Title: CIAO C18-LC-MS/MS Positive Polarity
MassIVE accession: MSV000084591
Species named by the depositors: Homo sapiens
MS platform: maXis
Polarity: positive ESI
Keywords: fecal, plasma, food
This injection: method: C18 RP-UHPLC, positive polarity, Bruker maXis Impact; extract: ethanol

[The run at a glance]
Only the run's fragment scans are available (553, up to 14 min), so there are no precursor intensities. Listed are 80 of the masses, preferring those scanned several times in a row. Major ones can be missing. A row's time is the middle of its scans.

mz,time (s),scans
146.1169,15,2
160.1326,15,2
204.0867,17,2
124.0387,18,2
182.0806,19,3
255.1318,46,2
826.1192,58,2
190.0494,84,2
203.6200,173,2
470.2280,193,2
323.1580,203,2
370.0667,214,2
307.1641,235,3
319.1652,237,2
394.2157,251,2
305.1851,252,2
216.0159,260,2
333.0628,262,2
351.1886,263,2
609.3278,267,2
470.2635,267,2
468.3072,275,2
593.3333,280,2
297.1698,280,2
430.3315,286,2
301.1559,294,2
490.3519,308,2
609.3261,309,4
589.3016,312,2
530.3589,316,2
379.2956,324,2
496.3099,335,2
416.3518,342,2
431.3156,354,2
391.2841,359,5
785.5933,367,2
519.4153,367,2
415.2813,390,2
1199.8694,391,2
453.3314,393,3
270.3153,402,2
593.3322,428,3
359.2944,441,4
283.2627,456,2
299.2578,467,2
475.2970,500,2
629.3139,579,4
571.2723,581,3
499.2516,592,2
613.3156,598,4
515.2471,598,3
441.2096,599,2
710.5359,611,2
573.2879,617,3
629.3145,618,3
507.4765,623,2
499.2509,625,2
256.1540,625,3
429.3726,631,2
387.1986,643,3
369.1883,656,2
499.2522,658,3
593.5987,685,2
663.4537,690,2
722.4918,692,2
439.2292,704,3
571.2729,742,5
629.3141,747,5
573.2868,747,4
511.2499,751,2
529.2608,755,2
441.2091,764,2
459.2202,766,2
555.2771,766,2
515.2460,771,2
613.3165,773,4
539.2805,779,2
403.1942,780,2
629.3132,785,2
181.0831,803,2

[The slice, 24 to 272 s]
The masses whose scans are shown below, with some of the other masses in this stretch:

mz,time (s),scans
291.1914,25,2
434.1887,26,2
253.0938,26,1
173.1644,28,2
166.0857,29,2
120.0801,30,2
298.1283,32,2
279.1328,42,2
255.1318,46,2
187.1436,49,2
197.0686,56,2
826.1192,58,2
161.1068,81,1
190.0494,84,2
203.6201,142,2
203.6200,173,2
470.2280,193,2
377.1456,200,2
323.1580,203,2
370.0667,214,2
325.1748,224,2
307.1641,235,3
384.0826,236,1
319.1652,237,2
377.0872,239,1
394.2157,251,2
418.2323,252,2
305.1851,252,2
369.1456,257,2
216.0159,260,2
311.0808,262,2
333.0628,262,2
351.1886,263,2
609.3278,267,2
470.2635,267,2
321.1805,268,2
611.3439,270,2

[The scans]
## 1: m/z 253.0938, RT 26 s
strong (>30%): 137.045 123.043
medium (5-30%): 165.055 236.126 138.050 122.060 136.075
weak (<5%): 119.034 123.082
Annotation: Best ion formula, uncertain: C10H13N4O4+.
Peaks: 119.034 C5H3N4+ | 122.060 C7H8NO+ | 136.075 C8H10NO+ | 137.045 C5H5N4O+
Possible structures for C10H12N4O4 [M+H]+ (probability): Deoxyinosine, O=c1[nH]cnc2c1ncn2C1CC(O)C(CO)O1: 28% | O=c1[nH]cnc2c1ncn2C1OC(CO)CC1O: 5% | not listed: 67%

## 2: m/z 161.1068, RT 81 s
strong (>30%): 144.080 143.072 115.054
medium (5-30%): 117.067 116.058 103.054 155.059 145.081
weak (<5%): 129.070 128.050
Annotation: Likely Tryptamine, NCCc1c[nH]c2ccccc12 (C10H12N2, [M+H]+).
Peaks: 103.054 C8H7+ | 115.054 C9H7+ | 143.072 C10H9N+• | 144.080 C10H10N+
Possible structures for C10H12N2 [M+H]+ (probability): Tryptamine, NCCc1c[nH]c2ccccc12: 83% | not listed: 17%

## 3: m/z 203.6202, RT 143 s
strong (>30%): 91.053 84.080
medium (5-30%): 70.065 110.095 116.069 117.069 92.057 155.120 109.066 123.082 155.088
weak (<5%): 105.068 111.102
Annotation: No confident match or formula.

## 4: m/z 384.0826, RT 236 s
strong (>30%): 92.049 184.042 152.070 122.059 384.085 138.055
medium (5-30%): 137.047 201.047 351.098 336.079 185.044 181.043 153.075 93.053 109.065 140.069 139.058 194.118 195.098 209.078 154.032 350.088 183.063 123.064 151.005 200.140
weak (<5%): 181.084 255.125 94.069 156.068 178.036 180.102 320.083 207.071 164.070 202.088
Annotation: C16H16F2N3O4S+; most likely C16H15F2N3O4S as [M+H]+. No structure assigned.
Peaks: 92.049 C6H6N+ | 122.059 C7H8NO+ | 140.069 C7H10NO2+ | 151.005 C4H7O4S+ | 164.070 C9H10NO2+ | 195.098 C12H13F2+ | 207.071 C11H9F2N2+
Possible structures for C16H15F2N3O4S [M+H]+ (probability): COc1ccnc(CSn2cnc3c2CCC2=C3OC(F)(F)O2)c1OC: 16% | COc1ccnc(CSc2nc3cc(OC(F)F)c(O)cc3[nH]2)c1OC (in silico): 9% | Pantoprazole, COc1ccnc(CS(=O)c2nc3cc(OC(F)F)ccc3[nH]2)c1OC: 4% | not listed: 71%

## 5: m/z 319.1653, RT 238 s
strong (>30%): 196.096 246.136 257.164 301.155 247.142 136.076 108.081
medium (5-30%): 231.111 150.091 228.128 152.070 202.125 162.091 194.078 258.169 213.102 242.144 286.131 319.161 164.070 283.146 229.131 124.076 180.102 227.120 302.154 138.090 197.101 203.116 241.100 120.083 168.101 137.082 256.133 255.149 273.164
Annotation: C17H23N2O4+; most likely C17H22N2O4 as [M+H]+. No structure assigned.
Peaks: 108.081 C7H10N+ | 124.076 C7H10NO+ | 136.076 C8H10NO+ | 138.090 C8H12NO+ | 150.091 C9H12NO+ | 152.070 C8H10NO2+ | 162.091 C10H12NO+ | 164.070 C9H10NO2+ | 168.101 C9H14NO2+ | 180.102 C10H14NO2+ | 196.096 C10H14NO3+ | 213.102 C13H13N2O+ | 231.111 C13H15N2O2+ | 255.149 C16H19N2O+ | 257.164 C16H21N2O+ | 319.161 C17H23N2O4+ (precursor)

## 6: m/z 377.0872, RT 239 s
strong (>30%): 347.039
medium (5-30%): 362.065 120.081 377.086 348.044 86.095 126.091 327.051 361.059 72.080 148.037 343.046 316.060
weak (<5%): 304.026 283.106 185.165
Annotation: Fragments with one fitting formula: 126.091 C7H12NO+, 120.081 C8H10N+, 72.080 C4H10N+.

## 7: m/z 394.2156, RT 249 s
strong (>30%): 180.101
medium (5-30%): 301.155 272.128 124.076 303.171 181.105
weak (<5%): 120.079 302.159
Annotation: Tentative formulas, best first: C20H32N3O3S+, score 0.19. Fragments with one fitting formula: 124.076 C7H10NO+.

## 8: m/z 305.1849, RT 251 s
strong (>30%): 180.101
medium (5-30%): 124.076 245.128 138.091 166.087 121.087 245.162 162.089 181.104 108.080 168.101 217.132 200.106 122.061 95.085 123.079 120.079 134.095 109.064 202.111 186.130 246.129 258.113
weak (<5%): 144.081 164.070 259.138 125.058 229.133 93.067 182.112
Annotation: Ion formula C17H25N2O3+; adduct and structure open. This scan alone may not settle the call.
Peaks: 95.085 C7H11+ | 108.080 C7H10N+ | 109.064 C7H9O+ | 124.076 C7H10NO+ | 125.058 C7H9O2+ | 134.095 C9H12N+ | 138.091 C8H12NO+ | 164.070 C9H10NO2+ | 168.101 C9H14NO2+ | 180.101 C10H14NO2+ | 200.106 C13H14NO+ | 217.132 C13H17N2O+ | 229.133 C14H17N2O+ | 245.128 C14H17N2O2+

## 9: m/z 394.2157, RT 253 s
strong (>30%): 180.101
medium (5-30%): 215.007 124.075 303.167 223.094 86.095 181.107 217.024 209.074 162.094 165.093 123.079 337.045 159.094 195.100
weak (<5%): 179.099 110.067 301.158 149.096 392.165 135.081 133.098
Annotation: Tentative formulas, best first: C20H32N3O3S+, score 0.10. Fragments with one fitting formula: 124.075 C7H10NO+.

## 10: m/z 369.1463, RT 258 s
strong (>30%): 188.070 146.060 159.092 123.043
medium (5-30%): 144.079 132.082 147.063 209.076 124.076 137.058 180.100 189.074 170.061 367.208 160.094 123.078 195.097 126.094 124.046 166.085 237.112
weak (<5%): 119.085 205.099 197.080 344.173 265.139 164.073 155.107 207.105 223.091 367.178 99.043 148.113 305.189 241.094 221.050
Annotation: Fragments with one fitting formula: 144.079 C10H10N+, 124.076 C7H10NO+.

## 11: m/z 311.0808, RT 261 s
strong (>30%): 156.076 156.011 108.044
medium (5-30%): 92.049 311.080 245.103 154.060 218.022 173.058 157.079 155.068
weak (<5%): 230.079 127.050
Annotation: Likely Sulfadimethoxine, COc1cc(NS(=O)(=O)c2ccc(N)cc2)nc(OC)n1 (C12H14N4O4S, [M+H]+).
Peaks: 92.049 C6H6N+ (piece *c1ccc(N)cc1) | 108.044 C6H6NO+ | 127.050 C5H7N2O2+ | 154.060 C6H8N3O2+ (piece *Nc1cc(OC)nc(OC)n1) | 156.011 C6H6NO2S+ (piece *S(=O)(=O)c1ccc(N)cc1) | 156.076 C6H10N3O2+ (piece *Nc1cc(OC)nc(OC)n1) | 218.022 C6H8N3O4S+ (piece *S(=O)(=O)Nc1cc(OC)nc(OC)n1) | 245.103 C12H13N4O2+ | 311.080 C12H15N4O4S+ (precursor)
Possible structures for C12H14N4O4S [M+H]+ (probability): Sulfadimethoxine, COc1cc(NS(=O)(=O)c2ccc(N)cc2)nc(OC)n1: 79% | sulphamoprine, COc1cc(OC)nc(NS(=O)(=O)c2ccc(N)cc2)n1: 9% | Sulfadoxine, COc1ncnc(NS(=O)(=O)c2ccc(N)cc2)c1OC: 5% | not listed: 7%

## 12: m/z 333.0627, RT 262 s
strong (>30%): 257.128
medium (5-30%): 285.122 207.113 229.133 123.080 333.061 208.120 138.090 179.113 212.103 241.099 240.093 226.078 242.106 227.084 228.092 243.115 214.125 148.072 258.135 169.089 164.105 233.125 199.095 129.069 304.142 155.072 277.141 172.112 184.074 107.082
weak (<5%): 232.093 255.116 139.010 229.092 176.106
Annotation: Comes out with scan 11, and together they fit one molecule, C12H14N4O4S, as [M+H]+ there and [M+Na]+ here. The ion is then C12H14N4NaO4S+.

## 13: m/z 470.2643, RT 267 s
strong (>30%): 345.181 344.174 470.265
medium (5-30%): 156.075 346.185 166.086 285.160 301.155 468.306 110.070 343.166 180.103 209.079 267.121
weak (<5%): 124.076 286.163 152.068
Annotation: Fragments with one fitting formula: 156.075 C6H10N3O2+, 110.070 C5H8N3+.

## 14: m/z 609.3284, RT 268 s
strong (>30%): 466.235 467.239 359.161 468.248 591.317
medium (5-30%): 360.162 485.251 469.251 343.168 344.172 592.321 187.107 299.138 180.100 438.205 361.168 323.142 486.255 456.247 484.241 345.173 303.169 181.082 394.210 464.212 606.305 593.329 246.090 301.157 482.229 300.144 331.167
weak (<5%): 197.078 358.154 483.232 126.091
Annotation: C33H45N4O7+; most likely C33H44N4O7 as [M+H]+. No structure assigned. This scan alone may not settle the call.
Peaks: 126.091 C7H12NO+ | 180.100 C10H14NO2+ | 187.107 C8H15N2O3+ | 246.090 C17H12NO+ | 299.138 C17H19N2O3+ | 300.144 C14H22NO6+ | 301.157 C22H21O+ | 303.169 C17H23N2O3+ | 323.142 C24H19O+ | 331.167 C23H23O2+ | 343.168 C24H23O2+ | 344.172 C22H22N3O+ | 358.154 C22H20N3O2+ | 394.210 C23H28N3O3+ | 456.247 C25H34N3O5+ | 466.235 C31H32NO3+ | 467.239 C28H35O6+ | 482.229 C31H32NO4+ | 484.241 C26H34N3O6+ | 485.251 C28H37O7+ | 591.317 C33H43N4O6+

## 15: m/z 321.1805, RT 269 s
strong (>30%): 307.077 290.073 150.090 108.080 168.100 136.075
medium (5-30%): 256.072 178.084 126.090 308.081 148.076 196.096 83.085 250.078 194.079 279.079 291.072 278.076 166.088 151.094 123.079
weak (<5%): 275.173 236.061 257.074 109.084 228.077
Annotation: C17H25N2O4+; most likely C17H24N2O4 as [M+H]+. No structure assigned. Some main peaks are unassigned, so the spectrum may be mixed.

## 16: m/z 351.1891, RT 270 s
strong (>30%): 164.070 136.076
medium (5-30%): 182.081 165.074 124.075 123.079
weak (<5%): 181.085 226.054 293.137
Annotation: Fragments with one fitting formula: 136.076 C8H10NO+, 124.075 C7H10NO+.

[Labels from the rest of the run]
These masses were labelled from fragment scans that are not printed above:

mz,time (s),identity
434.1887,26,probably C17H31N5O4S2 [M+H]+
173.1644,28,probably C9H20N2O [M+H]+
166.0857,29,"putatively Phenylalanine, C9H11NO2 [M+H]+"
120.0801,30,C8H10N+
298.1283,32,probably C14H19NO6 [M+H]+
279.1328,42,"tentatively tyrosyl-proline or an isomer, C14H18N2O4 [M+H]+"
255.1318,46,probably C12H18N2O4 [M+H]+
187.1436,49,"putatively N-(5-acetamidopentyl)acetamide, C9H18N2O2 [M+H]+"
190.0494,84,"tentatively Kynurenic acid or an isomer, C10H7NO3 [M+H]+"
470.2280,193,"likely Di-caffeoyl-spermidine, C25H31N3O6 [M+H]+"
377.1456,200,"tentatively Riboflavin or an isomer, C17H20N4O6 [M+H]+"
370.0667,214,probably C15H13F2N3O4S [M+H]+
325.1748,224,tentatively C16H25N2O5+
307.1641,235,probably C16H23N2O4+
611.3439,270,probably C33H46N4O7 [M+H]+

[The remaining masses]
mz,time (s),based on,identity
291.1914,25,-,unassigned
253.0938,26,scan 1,tentatively C10H13N4O4+
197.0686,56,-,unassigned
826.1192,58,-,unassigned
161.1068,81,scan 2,"likely Tryptamine, C10H12N2 [M+H]+"
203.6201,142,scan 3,unassigned
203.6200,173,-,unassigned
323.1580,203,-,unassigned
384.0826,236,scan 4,probably C16H15F2N3O4S [M+H]+
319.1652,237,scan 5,probably C17H22N2O4 [M+H]+
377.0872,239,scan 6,unassigned
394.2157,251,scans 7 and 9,unassigned
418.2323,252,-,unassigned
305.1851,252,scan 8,probably C17H25N2O3+
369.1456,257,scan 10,unassigned
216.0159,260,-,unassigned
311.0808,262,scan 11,"likely Sulfadimethoxine, C12H14N4O4S [M+H]+, often an added standard"
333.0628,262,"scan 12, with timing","probably [M+Na]+ of the molecule that gives 311.0808 (likely Sulfadimethoxine), often an added standard"
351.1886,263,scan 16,unassigned
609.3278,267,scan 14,probably C33H44N4O7 [M+H]+
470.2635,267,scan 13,unassigned
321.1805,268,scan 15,probably C17H24N2O4 [M+H]+ (the spectrum may be mixed)

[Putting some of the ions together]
- At 262 s, 2 masses probably come from one molecule, likely Sulfadimethoxine (C12H14N4O4S), often an added standard: 311.0808 [M+H]+ and 333.0628 [M+Na]+.